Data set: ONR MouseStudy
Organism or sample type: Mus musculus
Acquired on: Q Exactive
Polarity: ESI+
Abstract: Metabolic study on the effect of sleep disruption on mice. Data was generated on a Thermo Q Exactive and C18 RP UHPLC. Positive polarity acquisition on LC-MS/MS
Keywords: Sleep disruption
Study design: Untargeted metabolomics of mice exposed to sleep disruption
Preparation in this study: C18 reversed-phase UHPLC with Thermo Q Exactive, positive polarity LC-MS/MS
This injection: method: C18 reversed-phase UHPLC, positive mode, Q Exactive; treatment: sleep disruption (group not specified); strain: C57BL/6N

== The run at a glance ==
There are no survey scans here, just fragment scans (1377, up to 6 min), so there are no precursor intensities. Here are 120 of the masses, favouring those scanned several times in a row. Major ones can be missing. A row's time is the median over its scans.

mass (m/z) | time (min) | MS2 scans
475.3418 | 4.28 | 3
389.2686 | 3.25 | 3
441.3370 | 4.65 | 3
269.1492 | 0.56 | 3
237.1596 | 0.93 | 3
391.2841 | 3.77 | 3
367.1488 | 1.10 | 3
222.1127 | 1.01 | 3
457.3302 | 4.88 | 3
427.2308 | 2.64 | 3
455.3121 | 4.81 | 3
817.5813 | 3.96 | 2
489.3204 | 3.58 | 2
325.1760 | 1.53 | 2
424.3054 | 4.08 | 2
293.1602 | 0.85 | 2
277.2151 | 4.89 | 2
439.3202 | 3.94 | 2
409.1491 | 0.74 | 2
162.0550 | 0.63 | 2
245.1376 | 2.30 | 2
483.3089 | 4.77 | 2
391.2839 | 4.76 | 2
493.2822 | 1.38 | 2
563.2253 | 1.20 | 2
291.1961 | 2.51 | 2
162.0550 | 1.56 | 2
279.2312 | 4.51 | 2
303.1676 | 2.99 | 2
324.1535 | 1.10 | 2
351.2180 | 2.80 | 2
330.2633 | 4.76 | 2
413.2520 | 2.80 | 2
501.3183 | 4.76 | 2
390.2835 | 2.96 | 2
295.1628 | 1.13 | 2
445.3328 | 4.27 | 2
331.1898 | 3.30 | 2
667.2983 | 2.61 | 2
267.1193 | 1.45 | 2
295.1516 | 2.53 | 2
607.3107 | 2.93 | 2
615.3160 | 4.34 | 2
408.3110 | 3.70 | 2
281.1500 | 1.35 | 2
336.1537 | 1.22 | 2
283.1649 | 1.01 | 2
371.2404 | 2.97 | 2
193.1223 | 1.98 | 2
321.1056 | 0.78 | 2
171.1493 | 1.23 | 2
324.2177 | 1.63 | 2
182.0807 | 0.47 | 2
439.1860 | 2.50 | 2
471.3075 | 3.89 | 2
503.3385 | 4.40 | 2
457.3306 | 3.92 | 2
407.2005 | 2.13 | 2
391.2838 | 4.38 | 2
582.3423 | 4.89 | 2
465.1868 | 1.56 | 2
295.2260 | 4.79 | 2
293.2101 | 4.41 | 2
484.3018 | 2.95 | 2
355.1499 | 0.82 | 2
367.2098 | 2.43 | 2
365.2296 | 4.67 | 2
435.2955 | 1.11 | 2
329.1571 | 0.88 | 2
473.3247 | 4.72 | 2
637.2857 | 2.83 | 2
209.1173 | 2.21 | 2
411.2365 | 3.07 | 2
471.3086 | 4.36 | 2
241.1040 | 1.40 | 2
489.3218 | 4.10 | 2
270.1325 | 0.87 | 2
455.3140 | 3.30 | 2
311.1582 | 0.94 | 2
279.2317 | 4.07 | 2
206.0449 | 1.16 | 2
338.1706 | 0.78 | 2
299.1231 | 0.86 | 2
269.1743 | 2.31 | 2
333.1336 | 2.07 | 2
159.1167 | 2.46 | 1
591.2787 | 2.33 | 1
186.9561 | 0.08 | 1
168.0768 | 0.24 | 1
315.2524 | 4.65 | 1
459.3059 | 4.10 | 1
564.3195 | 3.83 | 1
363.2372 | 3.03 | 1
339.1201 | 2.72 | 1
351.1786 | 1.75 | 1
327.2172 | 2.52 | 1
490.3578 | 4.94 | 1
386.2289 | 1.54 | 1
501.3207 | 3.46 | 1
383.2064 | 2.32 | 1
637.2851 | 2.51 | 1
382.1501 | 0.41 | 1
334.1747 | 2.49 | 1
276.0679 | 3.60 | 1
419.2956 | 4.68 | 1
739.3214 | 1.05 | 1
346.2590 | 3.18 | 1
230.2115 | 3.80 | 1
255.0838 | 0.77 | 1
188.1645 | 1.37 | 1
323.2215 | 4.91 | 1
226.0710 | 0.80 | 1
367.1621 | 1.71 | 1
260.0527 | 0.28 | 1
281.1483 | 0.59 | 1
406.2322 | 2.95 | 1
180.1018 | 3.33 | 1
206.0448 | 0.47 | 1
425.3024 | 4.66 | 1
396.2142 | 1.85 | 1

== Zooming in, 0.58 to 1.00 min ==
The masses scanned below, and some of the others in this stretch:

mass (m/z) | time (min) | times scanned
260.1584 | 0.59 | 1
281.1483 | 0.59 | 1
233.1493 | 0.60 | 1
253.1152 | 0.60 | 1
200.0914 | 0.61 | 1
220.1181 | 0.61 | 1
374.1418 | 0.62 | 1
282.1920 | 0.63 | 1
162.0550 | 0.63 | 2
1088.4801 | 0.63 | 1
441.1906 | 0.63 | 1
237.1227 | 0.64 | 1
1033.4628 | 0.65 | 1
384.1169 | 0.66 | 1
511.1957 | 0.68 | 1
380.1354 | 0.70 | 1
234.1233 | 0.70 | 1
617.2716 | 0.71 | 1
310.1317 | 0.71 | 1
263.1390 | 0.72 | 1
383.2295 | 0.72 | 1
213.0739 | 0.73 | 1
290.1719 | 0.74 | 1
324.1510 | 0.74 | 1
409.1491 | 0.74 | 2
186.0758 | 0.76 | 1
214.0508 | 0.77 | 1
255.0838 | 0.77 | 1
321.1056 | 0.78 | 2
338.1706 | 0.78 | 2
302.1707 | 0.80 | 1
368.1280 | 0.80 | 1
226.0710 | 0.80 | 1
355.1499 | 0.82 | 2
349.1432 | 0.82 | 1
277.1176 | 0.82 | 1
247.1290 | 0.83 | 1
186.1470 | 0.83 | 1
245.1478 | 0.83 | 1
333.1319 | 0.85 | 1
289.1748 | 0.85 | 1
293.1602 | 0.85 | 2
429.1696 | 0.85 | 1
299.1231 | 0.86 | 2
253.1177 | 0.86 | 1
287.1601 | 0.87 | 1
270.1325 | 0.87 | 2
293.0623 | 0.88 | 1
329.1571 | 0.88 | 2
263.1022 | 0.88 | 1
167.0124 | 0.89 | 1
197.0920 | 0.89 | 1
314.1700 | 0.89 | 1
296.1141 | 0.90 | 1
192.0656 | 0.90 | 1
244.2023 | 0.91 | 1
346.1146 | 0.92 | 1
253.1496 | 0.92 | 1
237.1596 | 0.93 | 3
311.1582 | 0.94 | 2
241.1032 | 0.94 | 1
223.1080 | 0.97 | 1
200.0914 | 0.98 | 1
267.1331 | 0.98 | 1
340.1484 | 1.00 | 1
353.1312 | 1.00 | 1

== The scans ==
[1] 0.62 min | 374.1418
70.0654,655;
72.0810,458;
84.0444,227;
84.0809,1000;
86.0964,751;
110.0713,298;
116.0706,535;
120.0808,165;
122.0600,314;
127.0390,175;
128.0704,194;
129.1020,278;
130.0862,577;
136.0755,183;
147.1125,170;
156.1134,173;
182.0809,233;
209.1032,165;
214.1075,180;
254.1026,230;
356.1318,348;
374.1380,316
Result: Precursor loses H2O to 356.1318. Small ions: 147.1125 C6H15N2O2+, 120.0808 C8H10N+, 116.0706 C5H10NO2+, 86.0964 C5H12N+, 84.0809 C5H10N+, 84.0444 C4H6NO+, 72.0810 C4H10N+, 70.0654 C4H8N+. Candidate ion formulas, none certain: C12H20N7O7+ 0.15.

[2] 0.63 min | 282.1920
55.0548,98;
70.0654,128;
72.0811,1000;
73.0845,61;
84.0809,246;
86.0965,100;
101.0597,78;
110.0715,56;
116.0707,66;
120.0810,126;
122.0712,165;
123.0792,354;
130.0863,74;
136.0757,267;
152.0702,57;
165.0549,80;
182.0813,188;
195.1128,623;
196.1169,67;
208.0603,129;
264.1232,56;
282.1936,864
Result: Small ions: 86.0965 C5H12N+, 72.0811 C4H10N+, 70.0654 C4H8N+, 55.0548 C4H7+.

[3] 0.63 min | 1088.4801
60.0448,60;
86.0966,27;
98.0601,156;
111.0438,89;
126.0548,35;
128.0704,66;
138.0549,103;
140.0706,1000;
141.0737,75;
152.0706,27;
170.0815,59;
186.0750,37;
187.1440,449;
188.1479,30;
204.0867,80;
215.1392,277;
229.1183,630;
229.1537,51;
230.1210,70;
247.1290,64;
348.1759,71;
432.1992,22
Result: Small ions: 170.0815 C8H12NO3+, 60.0448 C2H6NO+.

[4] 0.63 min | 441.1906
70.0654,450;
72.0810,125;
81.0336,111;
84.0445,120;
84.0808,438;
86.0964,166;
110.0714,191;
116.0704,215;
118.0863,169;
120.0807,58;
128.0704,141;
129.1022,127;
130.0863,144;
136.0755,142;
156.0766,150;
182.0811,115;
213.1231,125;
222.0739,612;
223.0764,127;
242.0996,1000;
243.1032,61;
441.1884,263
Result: Small ions: 120.0807 C8H10N+, 118.0863 C5H12NO2+, 116.0704 C5H10NO2+, 86.0964 C5H12N+, 84.0808 C5H10N+, 84.0445 C4H6NO+, 72.0810 C4H10N+, 70.0654 C4H8N+.

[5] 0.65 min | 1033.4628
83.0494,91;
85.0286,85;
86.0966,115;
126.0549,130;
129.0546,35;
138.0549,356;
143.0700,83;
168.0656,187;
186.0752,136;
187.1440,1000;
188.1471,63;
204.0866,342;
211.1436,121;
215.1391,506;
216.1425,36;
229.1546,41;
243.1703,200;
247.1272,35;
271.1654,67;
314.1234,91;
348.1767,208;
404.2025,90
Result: Small ions: 86.0966 C5H12N+, 85.0286 C4H5O2+, 83.0494 C5H7O+.

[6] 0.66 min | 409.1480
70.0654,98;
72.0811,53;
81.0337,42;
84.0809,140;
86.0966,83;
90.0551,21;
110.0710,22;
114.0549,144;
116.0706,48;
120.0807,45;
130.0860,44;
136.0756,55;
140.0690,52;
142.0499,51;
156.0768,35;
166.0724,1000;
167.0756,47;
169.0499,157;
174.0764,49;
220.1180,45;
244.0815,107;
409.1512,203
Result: Best ion formula, uncertain: C19H22N4NaO5+. This ion alone may not settle the call.

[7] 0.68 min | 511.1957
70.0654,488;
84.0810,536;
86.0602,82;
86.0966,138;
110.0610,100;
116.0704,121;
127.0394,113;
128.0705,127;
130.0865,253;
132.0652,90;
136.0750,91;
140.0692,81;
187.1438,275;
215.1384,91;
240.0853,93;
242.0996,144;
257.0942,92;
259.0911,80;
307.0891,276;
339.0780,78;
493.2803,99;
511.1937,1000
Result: Small ions: 132.0652 C5H10NO3+, 130.0865 C6H12NO2+, 127.0394 C6H7O3+, 116.0704 C5H10NO2+, 110.0610 C6H8NO+, 86.0966 C5H12N+, 86.0602 C4H8NO+, 84.0810 C5H10N+, 70.0654 C4H8N+.

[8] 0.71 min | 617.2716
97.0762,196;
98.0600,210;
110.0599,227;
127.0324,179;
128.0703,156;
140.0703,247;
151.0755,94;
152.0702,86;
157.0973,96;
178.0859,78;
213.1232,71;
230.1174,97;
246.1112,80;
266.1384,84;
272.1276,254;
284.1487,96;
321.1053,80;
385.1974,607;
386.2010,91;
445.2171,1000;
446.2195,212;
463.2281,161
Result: Small ions: 97.0762 C5H9N2+.

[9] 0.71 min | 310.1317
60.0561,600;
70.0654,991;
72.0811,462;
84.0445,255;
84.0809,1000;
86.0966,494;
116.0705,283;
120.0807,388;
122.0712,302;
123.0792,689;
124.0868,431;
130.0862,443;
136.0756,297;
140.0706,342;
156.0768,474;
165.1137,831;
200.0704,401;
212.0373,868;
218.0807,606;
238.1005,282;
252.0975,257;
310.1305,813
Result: Candidate ion formulas, none certain: C15H21ClN3O2+ 0.58. Top candidate: [M+H]+ of C15H20ClN3O2. Assuming C15H21ClN3O2+: fragments: 238.1005 C13H17ClNO+, 156.0768 C6H10N3O2+, 140.0706 C7H10NO2+, 136.0756 C8H10NO+, 130.0862 C6H12NO2+, 124.0868 C6H10N3+, 122.0712 C6H8N3+, 120.0807 C8H10N+, 116.0705 C5H10NO2+, 86.0966 C5H12N+, 84.0809 C5H10N+, 84.0445 C4H6NO+, 72.0811 C4H10N+, 70.0654 C4H8N+.

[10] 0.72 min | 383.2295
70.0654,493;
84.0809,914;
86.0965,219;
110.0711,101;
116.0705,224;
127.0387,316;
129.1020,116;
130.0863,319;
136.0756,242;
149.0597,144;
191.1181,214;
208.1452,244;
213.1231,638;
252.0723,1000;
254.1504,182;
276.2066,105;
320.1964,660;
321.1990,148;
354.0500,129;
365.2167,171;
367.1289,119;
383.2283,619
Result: Small ions: 116.0705 C5H10NO2+, 86.0965 C5H12N+, 84.0809 C5H10N+, 70.0654 C4H8N+.

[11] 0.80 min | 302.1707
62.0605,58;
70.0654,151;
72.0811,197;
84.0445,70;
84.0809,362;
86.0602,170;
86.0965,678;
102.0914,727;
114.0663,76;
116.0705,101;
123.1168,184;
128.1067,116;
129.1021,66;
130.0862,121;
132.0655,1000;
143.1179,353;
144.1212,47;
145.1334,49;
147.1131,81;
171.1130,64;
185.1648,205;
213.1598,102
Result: Best ion formula, uncertain: C13H24N3O5+. This ion alone may not settle the call.
Annotated peaks: 62.0605 = C2H8NO+ | 70.0654 = C4H8N+ | 72.0811 = C4H10N+ | 84.0445 = C4H6NO+ | 84.0809 = C5H10N+ | 86.0602 = C4H8NO+ | 86.0965 = C5H12N+ | 102.0914 = C5H12NO+ | 114.0663 = C4H8N3O+ | 116.0705 = C5H10NO2+ | 123.1168 = C9H15+ | 128.1067 = C7H14NO+ | 129.1021 = C6H13N2O+ | 130.0862 = C6H12NO2+ | 132.0655 = C5H10NO3+ | 143.1179 = C7H15N2O+ | 145.1334 = C7H17N2O+ | 147.1131 = C6H15N2O2+ | 171.1130 = C8H15N2O2+ | 185.1648 = C10H21N2O+ | 213.1598 = C11H21N2O2+ (C2H3NO3 lost)

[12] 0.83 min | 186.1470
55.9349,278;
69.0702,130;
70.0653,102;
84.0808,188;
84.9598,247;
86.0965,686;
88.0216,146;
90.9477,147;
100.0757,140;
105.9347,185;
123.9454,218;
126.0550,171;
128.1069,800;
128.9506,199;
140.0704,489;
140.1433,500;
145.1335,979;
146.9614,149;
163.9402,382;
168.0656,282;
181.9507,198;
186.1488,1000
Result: C10H20NO2+; most likely C10H19NO2 as [M+H]+. No structure assigned. Much of the strong signal is not assigned to this ion.

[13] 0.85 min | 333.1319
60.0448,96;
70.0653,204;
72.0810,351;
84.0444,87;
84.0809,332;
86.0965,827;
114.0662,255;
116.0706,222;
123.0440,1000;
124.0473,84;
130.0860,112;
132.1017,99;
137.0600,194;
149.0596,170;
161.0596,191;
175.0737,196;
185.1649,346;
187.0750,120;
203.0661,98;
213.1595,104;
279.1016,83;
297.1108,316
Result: Precursor loses 2 H2O to 297.1108, C6H10O4 to 187.0750. Small ions: 116.0706 C5H10NO2+, 86.0965 C5H12N+, 84.0809 C5H10N+, 84.0444 C4H6NO+, 72.0810 C4H10N+, 70.0653 C4H8N+, 60.0448 C2H6NO+.

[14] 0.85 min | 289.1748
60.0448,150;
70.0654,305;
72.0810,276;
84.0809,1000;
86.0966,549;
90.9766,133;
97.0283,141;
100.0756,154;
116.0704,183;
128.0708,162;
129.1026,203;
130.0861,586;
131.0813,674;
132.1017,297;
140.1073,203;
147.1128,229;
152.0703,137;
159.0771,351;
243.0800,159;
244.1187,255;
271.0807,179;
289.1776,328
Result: Best ion formula, uncertain: C13H25N2O5+. Class: Carboxylic acids and derivatives.
Annotated peaks: 60.0448 = C2H6NO+ | 70.0654 = C4H8N+ | 72.0810 = C4H10N+ | 84.0809 = C5H10N+ | 86.0966 = C5H12N+ | 97.0283 = C5H5O2+ | 100.0756 = C5H10NO+ | 116.0704 = C5H10NO2+ | 128.0708 = C6H10NO2+ | 129.1026 = C6H13N2O+ | 130.0861 = C6H12NO2+ | 131.0813 = C5H11N2O2+ | 132.1017 = C6H14NO2+ | 140.1073 = C8H14NO+ | 147.1128 = C6H15N2O2+ | 152.0703 = C8H10NO2+ | 159.0771 = C6H11N2O3+ | 244.1187 = C11H18NO5+ (C2H7N lost) | 289.1776 = precursor

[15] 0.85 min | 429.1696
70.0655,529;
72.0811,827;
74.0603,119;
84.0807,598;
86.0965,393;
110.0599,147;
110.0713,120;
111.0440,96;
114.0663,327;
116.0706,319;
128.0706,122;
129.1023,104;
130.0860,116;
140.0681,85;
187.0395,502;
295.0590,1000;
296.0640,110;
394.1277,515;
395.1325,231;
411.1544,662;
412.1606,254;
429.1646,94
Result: Small ions: 116.0706 C5H10NO2+, 86.0965 C5H12N+, 84.0807 C5H10N+, 74.0603 C3H8NO+, 72.0811 C4H10N+, 70.0655 C4H8N+.

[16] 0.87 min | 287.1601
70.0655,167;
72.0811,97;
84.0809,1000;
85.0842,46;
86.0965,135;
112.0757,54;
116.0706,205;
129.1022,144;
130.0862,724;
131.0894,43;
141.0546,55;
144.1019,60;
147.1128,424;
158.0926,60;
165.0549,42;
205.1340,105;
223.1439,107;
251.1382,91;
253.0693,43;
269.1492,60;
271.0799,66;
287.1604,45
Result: C13H23N2O5+; most likely C13H22N2O5 as [M+H]+. No structure assigned. Class: Carboxylic acids and derivatives.
Annotated peaks: 70.0655 = C4H8N+ | 72.0811 = C4H10N+ | 84.0809 = C5H10N+ | 86.0965 = C5H12N+ | 112.0757 = C6H10NO+ | 116.0706 = C5H10NO2+ | 129.1022 = C6H13N2O+ | 130.0862 = C6H12NO2+ | 141.0546 = C7H9O3+ | 144.1019 = C7H14NO2+ | 147.1128 = C6H15N2O2+ | 205.1340 = C12H17N2O+ | 223.1439 = C12H19N2O2+ (CH2O2 + H2O lost) | 251.1382 = C13H19N2O3+ (2 H2O lost) | 269.1492 = C13H21N2O4+ (H2O lost) | 287.1604 = precursor

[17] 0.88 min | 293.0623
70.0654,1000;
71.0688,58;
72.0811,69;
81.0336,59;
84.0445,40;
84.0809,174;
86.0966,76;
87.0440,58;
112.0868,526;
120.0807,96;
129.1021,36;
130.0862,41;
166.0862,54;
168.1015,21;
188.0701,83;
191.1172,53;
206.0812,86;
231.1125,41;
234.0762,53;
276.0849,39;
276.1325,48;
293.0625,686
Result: Small ions: 87.0440 C4H7O2+, 86.0966 C5H12N+, 84.0809 C5H10N+, 72.0811 C4H10N+, 70.0654 C4H8N+.

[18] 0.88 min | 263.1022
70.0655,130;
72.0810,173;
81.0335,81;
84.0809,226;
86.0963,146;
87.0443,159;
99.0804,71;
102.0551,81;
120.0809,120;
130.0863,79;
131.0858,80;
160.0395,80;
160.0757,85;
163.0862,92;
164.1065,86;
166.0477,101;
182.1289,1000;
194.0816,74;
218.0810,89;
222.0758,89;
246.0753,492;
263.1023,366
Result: The ion is C13H15N2O4+. This ion alone may not settle the call.
Annotated peaks: 70.0655 = C4H8N+ | 72.0810 = C4H10N+ | 81.0335 = C5H5O+ | 84.0809 = C5H10N+ | 87.0443 = C4H7O2+ | 99.0804 = C6H11O+ | 102.0551 = C4H8NO2+ | 120.0809 = C8H10N+ | 131.0858 = C10H11+ | 160.0395 = C9H6NO2+ | 160.0757 = C10H10NO+ | 163.0862 = C9H11N2O+ | 164.1065 = C10H14NO+ (C3HNO3 lost) | 194.0816 = C10H12NO3+ (C3H3NO lost) | 218.0810 = C12H12NO3+ (CH3NO lost) | 222.0758 = C11H12NO4+ (C2H3N lost) | 246.0753 = C13H12NO4+ (NH3 lost) | 263.1023 = precursor

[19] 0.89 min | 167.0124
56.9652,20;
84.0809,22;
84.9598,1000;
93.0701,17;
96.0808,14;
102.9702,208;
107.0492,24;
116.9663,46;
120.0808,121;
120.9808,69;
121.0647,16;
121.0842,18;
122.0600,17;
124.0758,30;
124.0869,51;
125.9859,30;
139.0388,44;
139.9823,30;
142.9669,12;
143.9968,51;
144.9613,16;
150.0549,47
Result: Probably not a sample metabolite as such: calcium adduct ion, CaC5H7N2O2+.

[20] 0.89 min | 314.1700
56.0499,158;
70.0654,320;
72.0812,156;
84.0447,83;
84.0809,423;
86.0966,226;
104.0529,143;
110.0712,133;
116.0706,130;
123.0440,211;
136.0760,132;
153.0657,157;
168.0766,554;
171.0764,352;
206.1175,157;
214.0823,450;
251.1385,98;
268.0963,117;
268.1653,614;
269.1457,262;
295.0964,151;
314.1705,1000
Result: C14H24N3O5+; most likely C14H23N3O5 as [M+H]+. No structure assigned. A better scan would help confirm this.
Annotated peaks: 56.0499 = C3H6N+ | 70.0654 = C4H8N+ | 72.0812 = C4H10N+ | 84.0447 = C4H6NO+ | 84.0809 = C5H10N+ | 86.0966 = C5H12N+ | 110.0712 = C5H8N3+ | 116.0706 = C5H10NO2+ | 123.0440 = C7H7O2+ | 136.0760 = C8H10NO+ | 153.0657 = C7H9N2O2+ | 168.0766 = C7H10N3O2+ | 171.0764 = C7H11N2O3+ | 206.1175 = C12H16NO2+ | 214.0823 = C8H12N3O4+ | 251.1385 = C13H19N2O3+ (CH5NO2 lost) | 268.1653 = C13H22N3O3+ (CH2O2 lost) | 314.1705 = precursor

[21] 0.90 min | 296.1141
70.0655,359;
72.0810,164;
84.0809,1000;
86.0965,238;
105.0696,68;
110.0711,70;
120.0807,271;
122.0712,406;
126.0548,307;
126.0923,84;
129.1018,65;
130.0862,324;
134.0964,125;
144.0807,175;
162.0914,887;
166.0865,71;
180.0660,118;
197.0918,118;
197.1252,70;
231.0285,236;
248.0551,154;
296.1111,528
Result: Small ions: 144.0807 C10H10N+, 134.0964 C9H12N+, 126.0923 C7H12NO+, 120.0807 C8H10N+, 105.0696 C8H9+, 86.0965 C5H12N+, 84.0809 C5H10N+, 72.0810 C4H10N+, 70.0655 C4H8N+.

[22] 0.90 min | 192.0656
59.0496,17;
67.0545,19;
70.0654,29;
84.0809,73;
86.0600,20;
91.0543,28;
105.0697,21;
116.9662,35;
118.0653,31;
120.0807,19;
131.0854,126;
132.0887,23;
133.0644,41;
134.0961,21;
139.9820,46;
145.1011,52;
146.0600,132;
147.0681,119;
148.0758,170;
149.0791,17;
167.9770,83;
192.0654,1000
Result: C10H10NO3+; most likely C10H9NO3 as [M+H]+. No structure assigned.
Annotated peaks: 67.0545 = C5H7+ | 91.0543 = C7H7+ | 105.0697 = C8H9+ (C2HNO3 lost) | 118.0653 = C8H8N+ (C2H2O3 lost) | 120.0807 = C8H10N+ (C2O3 lost) | 133.0644 = C9H9O+ (CHNO2 lost) | 146.0600 = C9H8NO+ (CH2O2 lost) | 147.0681 = C9H9NO+• | 148.0758 = C9H10NO+ (CO2 lost) | 192.0654 = precursor
Candidates for C10H9NO3 [M+H]+, with the chance of each: 5-hydroxyindole-3-acetic acid, O=C(O)Cc1c[nH]c2ccc(O)cc12 (0.11) | other (0.89)

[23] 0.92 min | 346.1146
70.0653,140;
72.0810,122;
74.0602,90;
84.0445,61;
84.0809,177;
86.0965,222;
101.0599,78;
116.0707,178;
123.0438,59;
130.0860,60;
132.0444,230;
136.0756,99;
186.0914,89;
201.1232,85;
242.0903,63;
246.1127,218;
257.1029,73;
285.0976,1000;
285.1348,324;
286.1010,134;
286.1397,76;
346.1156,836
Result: Small ions: 116.0707 C5H10NO2+, 86.0965 C5H12N+, 84.0809 C5H10N+, 84.0445 C4H6NO+, 74.0602 C3H8NO+, 72.0810 C4H10N+, 70.0653 C4H8N+.

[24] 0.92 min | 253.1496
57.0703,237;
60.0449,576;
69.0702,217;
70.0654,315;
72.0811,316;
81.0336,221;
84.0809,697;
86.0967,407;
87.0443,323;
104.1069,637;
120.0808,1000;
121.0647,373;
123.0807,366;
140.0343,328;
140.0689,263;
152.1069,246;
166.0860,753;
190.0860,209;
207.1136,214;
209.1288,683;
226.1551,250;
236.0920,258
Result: Small ions: 120.0808 C8H10N+, 86.0967 C5H12N+, 84.0809 C5H10N+, 72.0811 C4H10N+, 70.0654 C4H8N+, 60.0449 C2H6NO+.

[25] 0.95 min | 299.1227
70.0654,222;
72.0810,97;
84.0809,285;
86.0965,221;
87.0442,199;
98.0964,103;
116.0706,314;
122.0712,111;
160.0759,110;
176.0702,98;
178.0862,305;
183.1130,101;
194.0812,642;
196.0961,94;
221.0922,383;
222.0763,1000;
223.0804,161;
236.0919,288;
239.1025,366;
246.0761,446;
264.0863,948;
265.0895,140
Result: Best ion formula, uncertain: C13H19N2O6+.
Annotated peaks: 70.0654 = C4H8N+ | 72.0810 = C4H10N+ | 84.0809 = C5H10N+ | 86.0965 = C5H12N+ | 87.0442 = C4H7O2+ | 98.0964 = C6H12N+ | 116.0706 = C5H10NO2+ | 160.0759 = C10H10NO+ | 176.0702 = C10H10NO2+ | 178.0862 = C10H12NO2+ | 183.1130 = C9H15N2O2+ | 194.0812 = C10H12NO3+ | 196.0961 = C10H14NO3+ | 221.0922 = C11H13N2O3+ (C2H6O3 lost) | 222.0763 = C11H12NO4+ (C2H7NO2 lost) | 236.0919 = C12H14NO4+ (CH5NO2 lost) | 239.1025 = C11H15N2O4+ (C2H4O2 lost) | 246.0761 = C13H12NO4+ (2 H2O + NH3 lost) | 264.0863 = C13H14NO5+ (H2O + NH3 lost)
Candidates for C13H15NO6 [M+NH4]+, with the chance of each: O=C(O)CCc1cc(O)c2n(c1=O)C(C(=O)O)CCC2 (0.16) | other (0.84)

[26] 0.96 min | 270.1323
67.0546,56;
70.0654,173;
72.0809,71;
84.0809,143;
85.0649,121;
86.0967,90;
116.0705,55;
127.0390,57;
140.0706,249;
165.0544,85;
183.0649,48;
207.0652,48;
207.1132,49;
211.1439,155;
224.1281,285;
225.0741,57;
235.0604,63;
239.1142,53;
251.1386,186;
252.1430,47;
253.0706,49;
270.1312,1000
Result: Precursor loses C2H7N to 225.0741, CH2O2 to 224.1281. Small ions: 116.0705 C5H10NO2+, 86.0967 C5H12N+, 84.0809 C5H10N+, 72.0809 C4H10N+, 70.0654 C4H8N+, 67.0546 C5H7+.

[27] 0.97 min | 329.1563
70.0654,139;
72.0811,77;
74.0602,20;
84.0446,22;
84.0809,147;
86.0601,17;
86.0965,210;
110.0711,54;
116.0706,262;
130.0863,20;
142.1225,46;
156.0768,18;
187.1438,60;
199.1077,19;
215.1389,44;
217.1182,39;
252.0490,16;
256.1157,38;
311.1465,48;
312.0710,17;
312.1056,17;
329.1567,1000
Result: Precursor loses H2O to 311.1465. Small ions: 116.0706 C5H10NO2+, 86.0965 C5H12N+, 86.0601 C4H8NO+, 84.0809 C5H10N+, 84.0446 C4H6NO+, 74.0602 C3H8NO+, 72.0811 C4H10N+, 70.0654 C4H8N+.

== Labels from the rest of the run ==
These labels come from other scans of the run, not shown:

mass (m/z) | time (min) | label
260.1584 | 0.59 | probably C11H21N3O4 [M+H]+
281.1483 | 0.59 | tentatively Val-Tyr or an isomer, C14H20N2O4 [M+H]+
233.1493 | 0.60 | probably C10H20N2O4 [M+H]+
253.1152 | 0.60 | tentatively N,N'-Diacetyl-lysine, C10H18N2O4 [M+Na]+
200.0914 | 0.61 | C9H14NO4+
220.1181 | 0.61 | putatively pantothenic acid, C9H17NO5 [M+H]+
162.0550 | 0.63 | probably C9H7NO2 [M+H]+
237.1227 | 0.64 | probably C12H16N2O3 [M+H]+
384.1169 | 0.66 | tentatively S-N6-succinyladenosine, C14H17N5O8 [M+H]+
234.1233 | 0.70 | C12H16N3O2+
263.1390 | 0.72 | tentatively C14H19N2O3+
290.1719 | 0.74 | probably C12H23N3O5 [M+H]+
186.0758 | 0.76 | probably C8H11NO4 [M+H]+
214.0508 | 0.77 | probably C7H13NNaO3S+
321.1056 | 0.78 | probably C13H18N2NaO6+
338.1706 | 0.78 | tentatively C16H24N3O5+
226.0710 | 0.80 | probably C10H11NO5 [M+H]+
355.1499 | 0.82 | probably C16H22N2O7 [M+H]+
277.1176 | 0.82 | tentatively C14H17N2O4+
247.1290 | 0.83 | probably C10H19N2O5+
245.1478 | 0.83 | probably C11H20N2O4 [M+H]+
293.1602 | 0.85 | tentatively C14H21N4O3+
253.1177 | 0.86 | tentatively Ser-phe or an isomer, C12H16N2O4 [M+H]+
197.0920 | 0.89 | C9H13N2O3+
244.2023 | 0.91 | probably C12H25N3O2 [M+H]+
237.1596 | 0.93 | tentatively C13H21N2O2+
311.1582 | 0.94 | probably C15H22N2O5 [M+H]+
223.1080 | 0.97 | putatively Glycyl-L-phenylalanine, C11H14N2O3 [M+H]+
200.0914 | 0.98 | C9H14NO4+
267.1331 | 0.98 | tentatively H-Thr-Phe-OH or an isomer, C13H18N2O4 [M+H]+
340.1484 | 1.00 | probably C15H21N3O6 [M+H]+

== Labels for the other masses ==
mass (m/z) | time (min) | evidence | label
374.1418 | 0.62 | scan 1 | unknown
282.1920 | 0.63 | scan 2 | unknown
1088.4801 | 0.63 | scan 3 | unknown
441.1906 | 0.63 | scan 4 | unknown
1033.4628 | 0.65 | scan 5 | unknown
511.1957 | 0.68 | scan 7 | unknown
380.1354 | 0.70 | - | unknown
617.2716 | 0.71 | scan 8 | unknown
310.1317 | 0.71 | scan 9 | unknown
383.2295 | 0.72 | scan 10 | unknown
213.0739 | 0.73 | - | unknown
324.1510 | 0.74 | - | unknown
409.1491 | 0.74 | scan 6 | tentatively C19H22N4NaO5+
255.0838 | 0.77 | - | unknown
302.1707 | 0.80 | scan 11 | tentatively C13H24N3O5+
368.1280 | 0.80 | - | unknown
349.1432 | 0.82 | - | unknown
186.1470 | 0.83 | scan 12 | probably C10H19NO2 [M+H]+ (the spectrum may be mixed)
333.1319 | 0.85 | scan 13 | unknown
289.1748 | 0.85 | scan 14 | tentatively C13H25N2O5+
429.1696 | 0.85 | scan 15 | unknown
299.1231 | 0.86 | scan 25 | tentatively C13H19N2O6+
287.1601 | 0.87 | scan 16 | probably C13H22N2O5 [M+H]+
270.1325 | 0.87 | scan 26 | unknown
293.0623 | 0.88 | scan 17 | unknown
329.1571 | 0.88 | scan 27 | unknown
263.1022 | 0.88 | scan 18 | probably C13H15N2O4+
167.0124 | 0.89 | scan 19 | probably a calcium adduct ion
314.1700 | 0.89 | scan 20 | probably C14H23N3O5 [M+H]+
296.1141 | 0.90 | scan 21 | unknown
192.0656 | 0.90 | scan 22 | probably C10H9NO3 [M+H]+
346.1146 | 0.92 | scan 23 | unknown
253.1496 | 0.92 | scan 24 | unknown
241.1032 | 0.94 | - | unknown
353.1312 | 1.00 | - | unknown